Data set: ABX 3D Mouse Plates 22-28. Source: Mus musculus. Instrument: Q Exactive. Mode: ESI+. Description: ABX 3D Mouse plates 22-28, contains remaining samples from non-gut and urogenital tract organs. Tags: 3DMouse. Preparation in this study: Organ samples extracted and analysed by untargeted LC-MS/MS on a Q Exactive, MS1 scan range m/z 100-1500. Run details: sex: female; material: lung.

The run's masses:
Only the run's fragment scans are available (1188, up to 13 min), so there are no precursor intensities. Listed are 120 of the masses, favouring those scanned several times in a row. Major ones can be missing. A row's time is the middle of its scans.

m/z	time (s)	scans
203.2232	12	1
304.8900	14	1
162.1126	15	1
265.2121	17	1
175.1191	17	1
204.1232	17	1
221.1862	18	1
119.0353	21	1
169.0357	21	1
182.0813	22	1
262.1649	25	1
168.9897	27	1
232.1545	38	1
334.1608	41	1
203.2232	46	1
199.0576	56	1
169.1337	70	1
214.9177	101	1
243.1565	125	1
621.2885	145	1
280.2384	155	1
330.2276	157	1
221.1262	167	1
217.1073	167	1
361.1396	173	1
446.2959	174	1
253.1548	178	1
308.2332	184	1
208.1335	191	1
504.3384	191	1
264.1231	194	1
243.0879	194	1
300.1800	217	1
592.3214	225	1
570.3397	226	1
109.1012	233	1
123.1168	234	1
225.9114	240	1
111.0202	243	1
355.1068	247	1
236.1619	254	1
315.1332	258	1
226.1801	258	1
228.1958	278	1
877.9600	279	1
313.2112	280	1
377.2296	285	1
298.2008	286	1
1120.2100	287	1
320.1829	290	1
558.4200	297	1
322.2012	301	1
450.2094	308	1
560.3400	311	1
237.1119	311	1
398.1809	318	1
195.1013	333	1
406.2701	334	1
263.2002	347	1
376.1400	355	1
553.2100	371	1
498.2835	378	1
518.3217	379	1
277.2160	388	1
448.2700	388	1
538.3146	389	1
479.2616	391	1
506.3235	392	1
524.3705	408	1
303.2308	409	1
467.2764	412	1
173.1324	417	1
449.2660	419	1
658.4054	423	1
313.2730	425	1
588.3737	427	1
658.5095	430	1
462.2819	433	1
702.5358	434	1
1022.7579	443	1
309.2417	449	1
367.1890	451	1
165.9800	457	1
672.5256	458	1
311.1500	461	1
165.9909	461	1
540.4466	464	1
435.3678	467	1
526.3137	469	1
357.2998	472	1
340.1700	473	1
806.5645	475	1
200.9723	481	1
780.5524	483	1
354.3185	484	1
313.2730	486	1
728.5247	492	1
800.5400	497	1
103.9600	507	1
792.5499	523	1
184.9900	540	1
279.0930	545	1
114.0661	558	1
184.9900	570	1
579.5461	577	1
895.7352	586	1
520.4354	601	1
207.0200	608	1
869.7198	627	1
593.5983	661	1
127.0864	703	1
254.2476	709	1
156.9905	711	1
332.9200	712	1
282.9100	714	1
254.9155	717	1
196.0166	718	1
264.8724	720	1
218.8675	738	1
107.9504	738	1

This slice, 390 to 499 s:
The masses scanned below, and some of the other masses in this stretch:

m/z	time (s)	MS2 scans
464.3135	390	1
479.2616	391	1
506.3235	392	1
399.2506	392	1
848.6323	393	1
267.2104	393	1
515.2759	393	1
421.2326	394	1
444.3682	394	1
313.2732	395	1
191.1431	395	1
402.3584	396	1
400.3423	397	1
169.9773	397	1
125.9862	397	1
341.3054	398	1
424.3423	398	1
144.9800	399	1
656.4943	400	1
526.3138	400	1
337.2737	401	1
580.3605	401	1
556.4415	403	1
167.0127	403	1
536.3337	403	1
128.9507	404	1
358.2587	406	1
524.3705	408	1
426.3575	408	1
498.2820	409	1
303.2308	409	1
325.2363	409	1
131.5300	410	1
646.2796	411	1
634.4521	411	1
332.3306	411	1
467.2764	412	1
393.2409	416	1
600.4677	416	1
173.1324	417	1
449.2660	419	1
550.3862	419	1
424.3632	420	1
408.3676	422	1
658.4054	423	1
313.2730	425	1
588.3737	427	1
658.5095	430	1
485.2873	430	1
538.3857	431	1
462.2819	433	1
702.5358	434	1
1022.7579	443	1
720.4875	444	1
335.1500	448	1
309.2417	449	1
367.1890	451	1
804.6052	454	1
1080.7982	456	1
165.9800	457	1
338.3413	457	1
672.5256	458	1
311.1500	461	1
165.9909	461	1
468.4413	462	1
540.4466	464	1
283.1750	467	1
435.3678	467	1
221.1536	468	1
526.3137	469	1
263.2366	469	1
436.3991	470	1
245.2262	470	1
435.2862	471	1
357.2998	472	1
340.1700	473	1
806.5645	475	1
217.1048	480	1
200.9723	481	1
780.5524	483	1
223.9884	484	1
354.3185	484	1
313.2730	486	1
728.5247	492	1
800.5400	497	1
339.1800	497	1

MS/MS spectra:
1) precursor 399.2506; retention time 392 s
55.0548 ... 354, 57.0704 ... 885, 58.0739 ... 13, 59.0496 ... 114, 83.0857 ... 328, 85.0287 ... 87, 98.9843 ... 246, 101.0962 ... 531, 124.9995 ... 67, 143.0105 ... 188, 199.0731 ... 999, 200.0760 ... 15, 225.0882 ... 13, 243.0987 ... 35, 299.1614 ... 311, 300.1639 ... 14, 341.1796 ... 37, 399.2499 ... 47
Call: [M+H]+ of C18H39O7P: Tri(butoxyethyl)phosphate, CCCCOCCOP(=O)(OCCOCCCC)OCCOCCCC. Confidence 0.97. Likely class: Organic phosphoric acids and derivatives.
Peak assignments: 55.0548: C4H7+ | 57.0704: C4H9+ | 59.0496: C3H7O+ | 83.0857: C6H11+ | 85.0287: C4H5O2+ | 98.9843: H4O4P+ | 101.0962: C6H13O+ | 124.9995: C2H6O4P+ | 143.0105: C2H8O5P+ | 199.0731: C6H16O5P+ | 299.1614: C12H28O6P+ | 399.2499: precursor
Structure candidates for C18H39O7P [M+H]+, most likely first: Tri(butoxyethyl)phosphate, CCCCOCCOP(=O)(OCCOCCCC)OCCOCCCC 0.97 | something else 0.03

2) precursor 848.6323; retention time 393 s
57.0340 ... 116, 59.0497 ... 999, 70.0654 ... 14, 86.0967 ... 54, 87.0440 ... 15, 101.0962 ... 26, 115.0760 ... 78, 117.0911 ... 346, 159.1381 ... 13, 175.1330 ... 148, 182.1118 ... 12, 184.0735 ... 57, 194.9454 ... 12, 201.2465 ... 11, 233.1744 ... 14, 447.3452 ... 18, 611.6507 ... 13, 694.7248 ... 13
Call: Likely CC(O)COC(C)COC(C)COC(C)COC(C)COC(C)COC(C)COC(C)COC(C)COC(C)COC(C)COC(C)COC(C)COC(C)CO (C42H86O15, [M+NH4]+). Confidence 0.79.
Peak assignments: 57.0340: C3H5O+ | 59.0497: C3H7O+ | 115.0760: C6H11O2+ | 117.0911: C6H13O2+ | 175.1330: C9H19O3+
Structure candidates for C42H86O15 [M+NH4]+, most likely first: CC(O)COC(C)COC(C)COC(C)COC(C)COC(C)COC(C)COC(C)COC(C)COC(C)COC(C)COC(C)COC(C)COC(C)CO 0.79 | something else 0.21

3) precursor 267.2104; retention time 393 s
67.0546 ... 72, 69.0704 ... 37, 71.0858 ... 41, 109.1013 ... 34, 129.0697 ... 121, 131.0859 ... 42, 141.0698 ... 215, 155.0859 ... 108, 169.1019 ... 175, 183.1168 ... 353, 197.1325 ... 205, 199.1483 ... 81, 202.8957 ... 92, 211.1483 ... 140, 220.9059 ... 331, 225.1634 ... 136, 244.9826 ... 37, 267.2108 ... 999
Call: Tentative composition C20H27+. Confidence 0.57.
Peak assignments: 67.0546: C5H7+ | 69.0704: C5H9+ | 71.0858: C5H11+ | 109.1013: C8H13+ | 129.0697: C10H9+ | 131.0859: C10H11+ | 141.0698: C11H9+ | 155.0859: C12H11+ | 169.1019: C13H13+ | 183.1168: C14H15+ | 197.1325: C15H17+ | 199.1483: C15H19+ | 211.1483: C16H19+ | 225.1634: C17H21+ | 267.2108: precursor

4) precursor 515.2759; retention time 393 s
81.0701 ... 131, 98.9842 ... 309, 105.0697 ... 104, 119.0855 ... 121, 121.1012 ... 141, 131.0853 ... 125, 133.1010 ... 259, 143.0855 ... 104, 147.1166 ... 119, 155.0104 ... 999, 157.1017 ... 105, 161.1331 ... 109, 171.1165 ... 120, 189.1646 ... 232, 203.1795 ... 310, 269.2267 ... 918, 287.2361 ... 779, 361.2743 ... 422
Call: Tentative composition C26H44O8P+. Confidence 0.82.
Peak assignments: 81.0701: C6H9+ | 98.9842: H4O4P+ | 105.0697: C8H9+ | 119.0855: C9H11+ | 121.1012: C9H13+ | 131.0853: C10H11+ | 133.1010: C10H13+ | 143.0855: C11H11+ | 147.1166: C11H15+ | 155.0104: C3H8O5P+ | 157.1017: C12H13+ | 161.1331: C12H17+ | 171.1165: C13H15+ | 189.1646: C14H21+ | 203.1795: C15H23+ | 269.2267: C20H29+ | 287.2361: C20H31O+ | 361.2743: C23H37O3+

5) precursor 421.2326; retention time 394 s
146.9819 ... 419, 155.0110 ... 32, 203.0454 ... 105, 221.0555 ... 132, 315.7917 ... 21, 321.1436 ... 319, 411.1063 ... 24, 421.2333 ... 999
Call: Comes out with scan 1, and together they fit one molecule, C18H39O7P, as [M+H]+ there and [M+Na]+ here. The ion is then C18H39NaO7P+.
Peak assignments: 146.9819: C2H5NaO4P+ | 203.0454: C6H13NaO4P+ | 221.0555: C6H15NaO5P+ | 321.1436: C12H27NaO6P+ | 421.2333: precursor
Structure candidates for C18H39O7P [M+Na]+, most likely first: Tri(butoxyethyl)phosphate, CCCCOCCOP(=O)(OCCOCCCC)OCCOCCCC 0.17 | something else 0.83

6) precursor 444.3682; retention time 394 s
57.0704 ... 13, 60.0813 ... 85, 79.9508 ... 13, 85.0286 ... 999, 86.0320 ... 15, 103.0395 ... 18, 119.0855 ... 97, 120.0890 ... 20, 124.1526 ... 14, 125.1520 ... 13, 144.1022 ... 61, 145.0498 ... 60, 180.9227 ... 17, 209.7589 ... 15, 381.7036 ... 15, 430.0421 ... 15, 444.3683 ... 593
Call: Fragments are those of a acylcarnitine. Mass fits CAR 18:0;O, C25H49NO5, as [M+H]+.
Peak assignments: 60.0813: C3H10N+ | 85.0286: C4H5O2+ | 119.0855: C9H11+ | 144.1022: C7H14NO2+ | 145.0498: C6H9O4+ | 444.3683: precursor

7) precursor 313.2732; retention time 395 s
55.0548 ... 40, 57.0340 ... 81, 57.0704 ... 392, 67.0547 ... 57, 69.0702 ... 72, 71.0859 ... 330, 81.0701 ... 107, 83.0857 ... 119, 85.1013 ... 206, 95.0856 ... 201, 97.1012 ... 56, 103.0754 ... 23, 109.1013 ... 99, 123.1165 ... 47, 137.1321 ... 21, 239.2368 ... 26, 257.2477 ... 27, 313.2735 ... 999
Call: The ion is C19H37O3+. Confidence 1.00. Likely class: Glycerolipids.
Peak assignments: 55.0548: C4H7+ | 57.0340: C3H5O+ | 57.0704: C4H9+ | 67.0547: C5H7+ | 69.0702: C5H9+ | 71.0859: C5H11+ | 81.0701: C6H9+ | 83.0857: C6H11+ | 85.1013: C6H13+ | 95.0856: C7H11+ | 97.1012: C7H13+ | 103.0754: C5H11O2+ | 109.1013: C8H13+ | 123.1165: C9H15+ | 137.1321: C10H17+ | 239.2368: C16H31O+ | 257.2477: C16H33O2+ | 313.2735: precursor

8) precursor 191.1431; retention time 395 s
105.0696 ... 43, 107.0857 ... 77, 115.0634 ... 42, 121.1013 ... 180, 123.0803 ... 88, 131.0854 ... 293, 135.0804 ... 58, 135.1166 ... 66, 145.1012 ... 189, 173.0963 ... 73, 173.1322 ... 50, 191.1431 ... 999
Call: The ion is C13H19O+. Confidence 1.00.
Peak assignments: 105.0696: C8H9+ | 107.0857: C8H11+ | 121.1013: C9H13+ | 123.0803: C8H11O+ | 131.0854: C10H11+ | 135.0804: C9H11O+ | 135.1166: C10H15+ | 145.1012: C11H13+ | 173.1322: C13H17+ | 191.1431: precursor

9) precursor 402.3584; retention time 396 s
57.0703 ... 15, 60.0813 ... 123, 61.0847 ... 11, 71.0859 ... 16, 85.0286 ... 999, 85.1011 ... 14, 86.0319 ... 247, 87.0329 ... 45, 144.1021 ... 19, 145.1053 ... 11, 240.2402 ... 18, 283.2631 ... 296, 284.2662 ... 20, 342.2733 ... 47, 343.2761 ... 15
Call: Tentative composition C23H48NO4+. Confidence 0.63.
Peak assignments: 60.0813: C3H10N+ | 85.0286: C4H5O2+ | 283.2631: C18H35O2+

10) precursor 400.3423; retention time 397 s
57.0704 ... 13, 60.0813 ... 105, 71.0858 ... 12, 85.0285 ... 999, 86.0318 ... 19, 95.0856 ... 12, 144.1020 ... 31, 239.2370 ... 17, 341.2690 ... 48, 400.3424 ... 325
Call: The ion is C23H46NO4+. Confidence 1.00. Likely class: Fatty Acyls.
Peak assignments: 60.0813: C3H10N+ | 85.0285: C4H5O2+ | 341.2690: C20H37O4+ | 400.3424: precursor

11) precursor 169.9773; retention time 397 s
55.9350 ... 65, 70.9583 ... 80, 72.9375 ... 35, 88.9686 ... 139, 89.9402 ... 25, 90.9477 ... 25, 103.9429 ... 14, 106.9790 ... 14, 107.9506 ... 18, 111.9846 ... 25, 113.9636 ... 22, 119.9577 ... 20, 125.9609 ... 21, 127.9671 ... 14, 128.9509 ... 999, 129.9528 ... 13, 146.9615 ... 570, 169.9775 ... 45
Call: Likely inorganic or metal-containing ion. Confidence 0.80.

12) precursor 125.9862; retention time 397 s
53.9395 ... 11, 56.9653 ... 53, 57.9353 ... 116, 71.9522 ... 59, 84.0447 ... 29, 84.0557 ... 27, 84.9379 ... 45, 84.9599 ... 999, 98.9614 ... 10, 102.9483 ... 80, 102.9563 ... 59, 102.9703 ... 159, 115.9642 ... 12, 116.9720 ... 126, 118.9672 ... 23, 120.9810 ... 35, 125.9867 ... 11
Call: Likely inorganic or metal-containing ion. Confidence 0.80.

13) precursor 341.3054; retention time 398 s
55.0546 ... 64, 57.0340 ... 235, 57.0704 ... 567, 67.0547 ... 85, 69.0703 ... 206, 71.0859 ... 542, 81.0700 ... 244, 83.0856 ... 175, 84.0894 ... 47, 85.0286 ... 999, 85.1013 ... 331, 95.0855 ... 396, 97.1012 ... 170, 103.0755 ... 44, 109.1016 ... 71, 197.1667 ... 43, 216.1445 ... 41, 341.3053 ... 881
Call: The ion is C21H41O3+. Confidence 1.00. Likely class: Glycerolipids.
Peak assignments: 55.0546: C4H7+ | 57.0340: C3H5O+ | 57.0704: C4H9+ | 67.0547: C5H7+ | 69.0703: C5H9+ | 71.0859: C5H11+ | 81.0700: C6H9+ | 83.0856: C6H11+ | 85.0286: C4H5O2+ | 85.1013: C6H13+ | 95.0855: C7H11+ | 97.1012: C7H13+ | 103.0755: C5H11O2+ | 109.1016: C8H13+ | 341.3053: precursor

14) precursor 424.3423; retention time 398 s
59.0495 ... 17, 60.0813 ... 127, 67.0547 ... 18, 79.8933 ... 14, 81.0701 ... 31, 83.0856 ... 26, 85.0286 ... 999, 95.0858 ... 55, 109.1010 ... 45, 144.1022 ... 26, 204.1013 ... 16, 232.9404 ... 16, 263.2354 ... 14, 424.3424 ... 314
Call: The ion is C25H46NO4+. Confidence 1.00. Likely class: Fatty Acyls.
Peak assignments: 60.0813: C3H10N+ | 85.0286: C4H5O2+ | 95.0858: C7H11+ | 109.1010: C8H13+ | 424.3424: precursor

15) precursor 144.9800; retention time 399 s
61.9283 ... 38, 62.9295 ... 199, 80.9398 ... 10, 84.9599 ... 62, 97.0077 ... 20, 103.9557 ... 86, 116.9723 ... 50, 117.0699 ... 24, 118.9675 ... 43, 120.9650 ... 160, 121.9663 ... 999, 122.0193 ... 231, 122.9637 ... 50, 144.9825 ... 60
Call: Likely inorganic or metal-containing ion. Confidence 0.80.

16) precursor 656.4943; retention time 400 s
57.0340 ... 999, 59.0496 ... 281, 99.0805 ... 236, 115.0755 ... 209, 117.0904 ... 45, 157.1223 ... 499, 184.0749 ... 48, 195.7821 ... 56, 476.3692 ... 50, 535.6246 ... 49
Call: Ion C33H70NO11+, likely [M+NH4]+ of C33H66O11; structure open. Confidence 0.96. Likely class: Organooxygen compounds.
Peak assignments: 57.0340: C3H5O+ | 59.0496: C3H7O+ | 99.0805: C6H11O+ | 115.0755: C6H11O2+ | 117.0904: C6H13O2+ | 157.1223: C9H17O2+ | 184.0749: C12H10NO+
Structure candidates for C33H66O11 [M+NH4]+, most likely first: C=CCOCC(C)OCC(C)OCC(C)OCC(C)OCC(C)OCC(C)OCC(C)OCC(C)OCC(C)OCC(C)O (in silico) 0.10 | C=CCOC(C)COC(C)COC(C)COC(C)COC(C)COC(C)COC(C)COC(C)COC(C)COC(C)CO (in silico) 0.08 | CCC(C)(C)C(=O)OCC(C)OCC(C)OCC(C)OCC(C)OCC(C)OCC(C)OCC(C)OCC(C)OCC(C)O 0.03 | C=CCOCCCOCCCOCCCOCCCOCCCOCCCOCCCOCCCOCCCOCC(C)O 0.03 | something else 0.76

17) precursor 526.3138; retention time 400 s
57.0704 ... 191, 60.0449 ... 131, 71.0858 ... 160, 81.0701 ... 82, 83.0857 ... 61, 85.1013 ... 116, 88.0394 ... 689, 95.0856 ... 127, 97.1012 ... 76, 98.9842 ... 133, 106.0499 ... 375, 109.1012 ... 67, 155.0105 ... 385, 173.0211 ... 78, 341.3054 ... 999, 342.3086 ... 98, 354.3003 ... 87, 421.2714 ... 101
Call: A weak lead: LPS 18:0, C24H48NO9P, [M+H]+. Confidence 0.70.
Peak assignments: 57.0704: C4H9+ | 60.0449: C2H6NO+ | 71.0858: C5H11+ | 81.0701: C6H9+ | 83.0857: C6H11+ | 85.1013: C6H13+ | 88.0394: C3H6NO2+ | 95.0856: C7H11+ | 97.1012: C7H13+ | 98.9842: H4O4P+ | 106.0499: C3H8NO3+ | 109.1012: C8H13+ | 155.0105: C3H8O5P+ | 173.0211: C3H10O6P+ | 341.3054: C21H41O3+ | 354.3003: C21H40NO3+ | 421.2714: C21H42O6P+

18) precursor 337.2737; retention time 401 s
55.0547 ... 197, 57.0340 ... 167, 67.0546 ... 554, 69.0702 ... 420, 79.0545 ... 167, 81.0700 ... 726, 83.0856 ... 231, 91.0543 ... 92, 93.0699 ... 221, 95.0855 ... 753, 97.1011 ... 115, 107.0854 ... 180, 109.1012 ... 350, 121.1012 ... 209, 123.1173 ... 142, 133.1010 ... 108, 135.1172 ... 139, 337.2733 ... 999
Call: The ion is C21H37O3+. Confidence 1.00.
Peak assignments: 55.0547: C4H7+ | 57.0340: C3H5O+ | 67.0546: C5H7+ | 69.0702: C5H9+ | 79.0545: C6H7+ | 81.0700: C6H9+ | 83.0856: C6H11+ | 91.0543: C7H7+ | 93.0699: C7H9+ | 95.0855: C7H11+ | 97.1011: C7H13+ | 107.0854: C8H11+ | 109.1012: C8H13+ | 121.1012: C9H13+ | 123.1173: C9H15+ | 133.1010: C10H13+ | 135.1172: C10H15+ | 337.2733: precursor

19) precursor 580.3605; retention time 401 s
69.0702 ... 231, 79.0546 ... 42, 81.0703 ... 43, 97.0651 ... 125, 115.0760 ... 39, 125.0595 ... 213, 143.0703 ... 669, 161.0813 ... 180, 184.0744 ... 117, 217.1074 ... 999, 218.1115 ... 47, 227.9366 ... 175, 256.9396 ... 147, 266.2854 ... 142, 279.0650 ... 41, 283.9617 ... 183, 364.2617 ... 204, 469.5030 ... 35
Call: Tentative composition C28H55NO9P+.
Peak assignments: 69.0702: C5H9+ | 79.0546: C6H7+ | 81.0703: C6H9+ | 97.0651: C6H9O+ | 125.0595: C7H9O2+ | 143.0703: C7H11O3+ | 161.0813: C7H13O4+ | 184.0744: C5H15NO4P+ | 217.1074: C10H17O5+ | 266.2854: C18H36N+ | 364.2617: C18H39NO4P+

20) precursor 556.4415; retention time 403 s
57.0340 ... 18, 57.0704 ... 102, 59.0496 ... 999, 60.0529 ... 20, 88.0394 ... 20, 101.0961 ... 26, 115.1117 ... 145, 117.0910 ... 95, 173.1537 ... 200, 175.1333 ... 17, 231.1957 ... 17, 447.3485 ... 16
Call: Ion C28H62NO9+, likely [M+NH4]+ of C28H58O9; structure open. Confidence 0.96. Likely class: Organooxygen compounds.
Peak assignments: 57.0704: C4H9+ | 59.0496: C3H7O+ | 115.1117: C7H15O+ | 117.0910: C6H13O2+ | 173.1537: C10H21O2+
Structure candidates for C28H58O9 [M+NH4]+, most likely first: CCCCOCC(C)OCC(C)OCC(C)OCC(C)OCC(C)OCC(C)OCC(C)OCC(C)O 0.49 | CCCCOC(C)COC(C)COC(C)COC(C)COC(C)COC(C)COC(C)COC(C)CO 0.08 | something else 0.43

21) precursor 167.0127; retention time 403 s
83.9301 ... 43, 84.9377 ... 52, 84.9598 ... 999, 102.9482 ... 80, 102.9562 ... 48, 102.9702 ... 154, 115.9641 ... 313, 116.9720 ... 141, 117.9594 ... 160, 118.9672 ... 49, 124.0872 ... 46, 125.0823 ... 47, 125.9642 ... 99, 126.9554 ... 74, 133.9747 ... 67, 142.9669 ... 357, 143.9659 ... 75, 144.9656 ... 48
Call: Likely inorganic or metal-containing ion. Confidence 0.80.

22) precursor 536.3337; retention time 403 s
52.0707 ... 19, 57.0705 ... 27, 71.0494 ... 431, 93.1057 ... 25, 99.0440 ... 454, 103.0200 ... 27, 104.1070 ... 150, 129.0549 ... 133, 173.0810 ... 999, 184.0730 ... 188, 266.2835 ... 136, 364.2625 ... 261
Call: The ion is C26H51NO8P+. Confidence 0.98. Likely class: Glycerophospholipids.
Peak assignments: 71.0494: C4H7O+ | 99.0440: C5H7O2+ | 104.1070: C5H14NO+ | 129.0549: C6H9O3+ | 173.0810: C8H13O4+ | 184.0730: C5H15NO4P+ | 266.2835: C18H36N+ | 364.2625: C18H39NO4P+

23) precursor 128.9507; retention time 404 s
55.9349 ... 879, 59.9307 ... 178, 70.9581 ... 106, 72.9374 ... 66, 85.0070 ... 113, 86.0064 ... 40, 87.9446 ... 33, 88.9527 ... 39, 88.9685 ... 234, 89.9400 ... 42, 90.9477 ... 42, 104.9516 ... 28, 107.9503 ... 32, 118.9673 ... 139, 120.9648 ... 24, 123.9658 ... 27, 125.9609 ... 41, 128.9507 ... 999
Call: Likely inorganic or metal-containing ion. Confidence 0.80.

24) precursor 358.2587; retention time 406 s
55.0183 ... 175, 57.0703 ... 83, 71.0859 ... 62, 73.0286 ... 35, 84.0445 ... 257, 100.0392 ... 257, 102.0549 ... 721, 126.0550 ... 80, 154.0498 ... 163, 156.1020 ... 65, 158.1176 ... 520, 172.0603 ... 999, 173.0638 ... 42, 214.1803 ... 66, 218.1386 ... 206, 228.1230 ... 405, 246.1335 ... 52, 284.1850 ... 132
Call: Ion C19H36NO5+, likely [M+H]+ of C19H35NO5; structure open. Confidence 0.92.
Peak assignments: 55.0183: C3H3O+ | 57.0703: C4H9+ | 71.0859: C5H11+ | 84.0445: C4H6NO+ | 100.0392: C4H6NO2+ | 102.0549: C4H8NO2+ | 126.0550: C6H8NO2+ | 154.0498: C7H8NO3+ | 156.1020: C8H14NO2+ | 158.1176: C8H16NO2+ | 172.0603: C7H10NO4+ | 214.1803: C12H24NO2+ | 218.1386: C10H20NO4+ | 228.1230: C11H18NO4+ | 246.1335: C11H20NO5+ | 284.1850: C15H26NO4+

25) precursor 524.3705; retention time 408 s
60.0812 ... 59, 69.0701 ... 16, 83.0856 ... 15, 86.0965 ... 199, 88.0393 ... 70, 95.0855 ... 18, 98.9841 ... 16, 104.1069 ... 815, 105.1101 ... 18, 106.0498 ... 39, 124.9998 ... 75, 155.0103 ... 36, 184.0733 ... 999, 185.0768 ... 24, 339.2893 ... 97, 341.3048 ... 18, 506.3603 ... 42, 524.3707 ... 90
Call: Level 3: LPC 18:0 | C26H54NO7P | [M+H]+. The spectrum gives chain length, not branching or attachment site.
Peak assignments: 60.0812: C3H10N+ | 86.0965: C5H12N+ | 88.0393: C3H6NO2+ | 104.1069: C5H14NO+ | 124.9998: C2H6O4P+ | 184.0733: C5H15NO4P+ | 339.2893: C21H39O3+ | 506.3603: C26H53NO6P+ | 524.3707: precursor

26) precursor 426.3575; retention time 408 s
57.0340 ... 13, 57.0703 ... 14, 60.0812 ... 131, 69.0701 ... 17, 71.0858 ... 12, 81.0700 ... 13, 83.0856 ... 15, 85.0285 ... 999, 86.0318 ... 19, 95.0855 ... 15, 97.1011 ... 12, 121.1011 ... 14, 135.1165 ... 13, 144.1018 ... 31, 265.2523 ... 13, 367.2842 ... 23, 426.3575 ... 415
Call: The ion is C25H48NO4+. Confidence 1.00.
Peak assignments: 60.0812: C3H10N+ | 85.0285: C4H5O2+ | 426.3575: precursor

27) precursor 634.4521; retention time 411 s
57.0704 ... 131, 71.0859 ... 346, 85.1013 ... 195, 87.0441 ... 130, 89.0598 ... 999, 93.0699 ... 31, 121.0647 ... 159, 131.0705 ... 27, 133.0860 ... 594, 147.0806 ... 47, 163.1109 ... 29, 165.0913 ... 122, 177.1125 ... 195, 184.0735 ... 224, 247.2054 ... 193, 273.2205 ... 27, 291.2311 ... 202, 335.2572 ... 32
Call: Nonoxynol-9, C33H60O10, [M+NH4]+, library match (level 2). SMILES C(COCCOc1ccc(CCCCCCCCC)cc1)OCCOCCOCCOCCOCCOCCOCCO.
Peak assignments: 57.0704: C4H9+ | 71.0859: C5H11+ | 85.1013: C6H13+ | 87.0441: C4H7O2+ | 89.0598: C4H9O2+ | 93.0699: C7H9+ | 121.0647: C8H9O+ | 131.0705: C6H11O3+ | 133.0860: C6H13O3+ | 147.0806: C10H11O+ | 163.1109: C11H15O+ | 165.0913: C10H13O2+ | 177.1125: C8H17O4+ | 247.2054: C17H27O+ | 273.2205: C19H29O+ | 291.2311: C19H31O2+ | 335.2572: C21H35O3+

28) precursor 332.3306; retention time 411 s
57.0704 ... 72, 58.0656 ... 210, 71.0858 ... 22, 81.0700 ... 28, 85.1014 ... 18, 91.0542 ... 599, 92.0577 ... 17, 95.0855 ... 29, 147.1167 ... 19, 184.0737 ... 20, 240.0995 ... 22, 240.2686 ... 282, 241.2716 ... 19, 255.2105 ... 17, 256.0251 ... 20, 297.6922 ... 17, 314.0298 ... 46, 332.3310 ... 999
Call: [M]+ of C23H42N: Benzyl-dimethyl-tetradecylammonium, CCCCCCCCCCCCCC[N+](C)(C)Cc1ccccc1, or an isomer much like it. Confidence 0.93. Likely class: Benzene and substituted derivatives.
Peak assignments: 57.0704: C4H9+ | 58.0656: C3H8N+ | 81.0700: C6H9+ | 91.0542: C7H7+ | 95.0855: C7H11+ | 240.2686: C16H34N+ | 332.3310: precursor

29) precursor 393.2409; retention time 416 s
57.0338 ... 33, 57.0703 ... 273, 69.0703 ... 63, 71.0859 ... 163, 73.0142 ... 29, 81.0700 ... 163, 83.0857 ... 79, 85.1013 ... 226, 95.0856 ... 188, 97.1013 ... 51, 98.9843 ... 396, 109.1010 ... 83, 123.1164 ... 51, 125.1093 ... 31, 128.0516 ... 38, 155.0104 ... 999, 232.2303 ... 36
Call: The ion is C19H38O6P+. Confidence 1.00. Likely class: Glycerophospholipids.
Peak assignments: 57.0703: C4H9+ | 69.0703: C5H9+ | 71.0859: C5H11+ | 81.0700: C6H9+ | 83.0857: C6H11+ | 85.1013: C6H13+ | 95.0856: C7H11+ | 97.1013: C7H13+ | 98.9843: H4O4P+ | 109.1010: C8H13+ | 123.1164: C9H15+ | 155.0104: C3H8O5P+

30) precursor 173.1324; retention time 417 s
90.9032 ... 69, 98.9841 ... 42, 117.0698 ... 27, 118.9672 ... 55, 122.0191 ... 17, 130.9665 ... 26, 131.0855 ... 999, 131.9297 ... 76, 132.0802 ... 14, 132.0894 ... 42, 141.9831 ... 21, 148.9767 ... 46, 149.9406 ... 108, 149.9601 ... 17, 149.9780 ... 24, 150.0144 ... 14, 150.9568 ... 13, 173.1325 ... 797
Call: The ion is C13H17+. Confidence 0.91.
Peak assignments: 131.0855: C10H11+ | 173.1325: precursor

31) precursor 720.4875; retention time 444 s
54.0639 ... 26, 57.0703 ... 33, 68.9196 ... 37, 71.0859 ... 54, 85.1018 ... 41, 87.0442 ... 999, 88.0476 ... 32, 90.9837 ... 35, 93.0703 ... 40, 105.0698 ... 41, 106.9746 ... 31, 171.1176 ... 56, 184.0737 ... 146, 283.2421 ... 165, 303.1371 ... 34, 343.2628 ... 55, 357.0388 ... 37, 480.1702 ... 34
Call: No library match. Tentative formulas, best first: C37H70NO12+, score 0.32. Low-mass fragments fit 171.1176 C13H15+, 87.0442 C4H7O2+, 71.0859 C5H11+.

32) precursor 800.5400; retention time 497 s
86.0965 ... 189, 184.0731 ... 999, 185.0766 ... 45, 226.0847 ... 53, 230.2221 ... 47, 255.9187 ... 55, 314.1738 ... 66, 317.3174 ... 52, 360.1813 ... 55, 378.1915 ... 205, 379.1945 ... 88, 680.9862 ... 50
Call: Ion C43H79NO10P+, likely [M+H]+ of C43H78NO10P; structure open. Confidence 0.74. Likely class: Glycerophospholipids.
Peak assignments: 86.0965: C5H12N+ | 184.0731: C5H15NO4P+ | 226.0847: C7H17NO5P+ | 314.1738: C12H29NO6P+ | 360.1813: C20H26NO5+ | 378.1915: C20H28NO6+

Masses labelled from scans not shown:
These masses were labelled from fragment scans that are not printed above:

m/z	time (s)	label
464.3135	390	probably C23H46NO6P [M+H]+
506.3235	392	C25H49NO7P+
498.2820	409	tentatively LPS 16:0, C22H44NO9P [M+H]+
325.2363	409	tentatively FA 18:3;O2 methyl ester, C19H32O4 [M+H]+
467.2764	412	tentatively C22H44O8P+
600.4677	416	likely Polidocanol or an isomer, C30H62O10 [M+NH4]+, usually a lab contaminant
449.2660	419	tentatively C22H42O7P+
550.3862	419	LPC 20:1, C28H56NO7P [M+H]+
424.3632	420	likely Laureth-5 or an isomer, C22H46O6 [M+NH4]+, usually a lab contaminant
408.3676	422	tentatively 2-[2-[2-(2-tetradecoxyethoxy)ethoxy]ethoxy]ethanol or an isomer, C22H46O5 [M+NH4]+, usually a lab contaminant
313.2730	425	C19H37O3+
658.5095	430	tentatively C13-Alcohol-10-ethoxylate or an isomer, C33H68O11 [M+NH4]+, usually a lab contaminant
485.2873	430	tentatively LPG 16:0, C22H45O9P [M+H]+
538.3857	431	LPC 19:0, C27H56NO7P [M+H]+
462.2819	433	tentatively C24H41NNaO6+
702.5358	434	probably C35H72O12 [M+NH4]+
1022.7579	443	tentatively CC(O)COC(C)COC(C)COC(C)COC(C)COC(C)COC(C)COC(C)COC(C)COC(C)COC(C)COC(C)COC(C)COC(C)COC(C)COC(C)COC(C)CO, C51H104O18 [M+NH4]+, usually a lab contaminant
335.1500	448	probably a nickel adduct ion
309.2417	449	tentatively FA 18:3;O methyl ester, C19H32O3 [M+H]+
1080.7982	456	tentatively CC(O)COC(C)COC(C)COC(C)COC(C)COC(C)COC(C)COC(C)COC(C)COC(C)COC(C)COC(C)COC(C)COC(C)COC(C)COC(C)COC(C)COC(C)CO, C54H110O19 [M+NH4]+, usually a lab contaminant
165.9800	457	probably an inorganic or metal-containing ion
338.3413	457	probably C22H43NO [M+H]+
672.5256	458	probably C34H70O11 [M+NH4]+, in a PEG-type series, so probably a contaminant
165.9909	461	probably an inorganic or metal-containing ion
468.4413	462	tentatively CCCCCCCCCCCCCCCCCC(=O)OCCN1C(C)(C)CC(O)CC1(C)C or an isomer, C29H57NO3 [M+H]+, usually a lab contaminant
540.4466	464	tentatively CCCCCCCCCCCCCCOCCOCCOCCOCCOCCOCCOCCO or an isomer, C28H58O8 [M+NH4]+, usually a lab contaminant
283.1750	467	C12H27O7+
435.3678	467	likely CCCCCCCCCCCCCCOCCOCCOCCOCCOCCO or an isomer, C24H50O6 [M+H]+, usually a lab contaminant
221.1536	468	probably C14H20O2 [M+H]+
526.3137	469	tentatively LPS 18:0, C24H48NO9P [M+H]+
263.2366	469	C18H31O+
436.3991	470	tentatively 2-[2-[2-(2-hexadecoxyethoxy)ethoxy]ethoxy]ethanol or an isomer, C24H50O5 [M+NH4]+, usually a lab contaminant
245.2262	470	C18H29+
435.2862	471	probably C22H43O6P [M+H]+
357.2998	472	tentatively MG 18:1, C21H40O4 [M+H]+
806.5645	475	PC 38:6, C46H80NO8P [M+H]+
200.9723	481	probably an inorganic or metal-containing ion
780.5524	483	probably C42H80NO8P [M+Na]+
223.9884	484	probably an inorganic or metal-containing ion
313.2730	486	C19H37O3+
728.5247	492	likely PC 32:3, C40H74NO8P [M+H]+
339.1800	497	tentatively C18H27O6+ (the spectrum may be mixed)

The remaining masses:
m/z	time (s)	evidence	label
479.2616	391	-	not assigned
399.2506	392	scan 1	Tri(butoxyethyl)phosphate, C18H39O7P [M+H]+, usually a lab contaminant
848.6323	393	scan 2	likely CC(O)COC(C)COC(C)COC(C)COC(C)COC(C)COC(C)COC(C)COC(C)COC(C)COC(C)COC(C)COC(C)COC(C)CO, C42H86O15 [M+NH4]+, usually a lab contaminant
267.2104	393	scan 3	tentatively C20H27+
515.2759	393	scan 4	tentatively C26H44O8P+
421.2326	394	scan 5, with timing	probably [M+Na]+ of the molecule that gives 399.2506 (Tri(butoxyethyl)phosphate), usually a lab contaminant
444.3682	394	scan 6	CAR 18:0;O, C25H49NO5 [M+H]+
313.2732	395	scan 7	C19H37O3+
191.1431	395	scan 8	C13H19O+
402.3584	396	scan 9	tentatively C23H48NO4+
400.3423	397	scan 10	C23H46NO4+
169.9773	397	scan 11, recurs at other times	probably an inorganic or metal-containing ion (perhaps background, or a peak's tail)
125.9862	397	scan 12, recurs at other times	probably an inorganic or metal-containing ion (perhaps background, or a peak's tail)
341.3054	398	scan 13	C21H41O3+
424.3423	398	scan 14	C25H46NO4+
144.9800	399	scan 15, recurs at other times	probably an inorganic or metal-containing ion (perhaps background, or a peak's tail)
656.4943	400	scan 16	probably C33H66O11 [M+NH4]+
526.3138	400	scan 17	tentatively LPS 18:0, C24H48NO9P [M+H]+
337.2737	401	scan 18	C21H37O3+
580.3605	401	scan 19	tentatively C28H55NO9P+
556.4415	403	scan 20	probably C28H58O9 [M+NH4]+, in a PEG-type series, so probably a contaminant
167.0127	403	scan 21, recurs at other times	probably an inorganic or metal-containing ion (perhaps background, or a peak's tail)
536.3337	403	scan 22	C26H51NO8P+
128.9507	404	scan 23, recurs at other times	probably an inorganic or metal-containing ion (perhaps background, or a peak's tail)
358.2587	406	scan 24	probably C19H35NO5 [M+H]+
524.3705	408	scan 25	LPC 18:0, C26H54NO7P [M+H]+
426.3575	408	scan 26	C25H48NO4+
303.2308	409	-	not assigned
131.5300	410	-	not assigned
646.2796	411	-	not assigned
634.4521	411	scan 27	putatively Nonoxynol-9, C33H60O10 [M+NH4]+, usually a lab contaminant
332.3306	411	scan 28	Benzyl-dimethyl-tetradecylammonium or an isomer, C23H42N [M]+, usually a lab contaminant
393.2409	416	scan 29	C19H38O6P+
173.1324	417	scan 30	C13H17+
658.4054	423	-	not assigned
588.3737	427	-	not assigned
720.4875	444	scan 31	not assigned
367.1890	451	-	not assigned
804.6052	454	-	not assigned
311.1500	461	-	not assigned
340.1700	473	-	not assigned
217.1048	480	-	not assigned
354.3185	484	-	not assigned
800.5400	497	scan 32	probably C43H78NO10P [M+H]+

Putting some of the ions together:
- At 392 s, 2 masses probably come from one molecule, Tri(butoxyethyl)phosphate (C18H39O7P), usually a lab contaminant: 399.2506 [M+H]+ and 421.2326 [M+Na]+.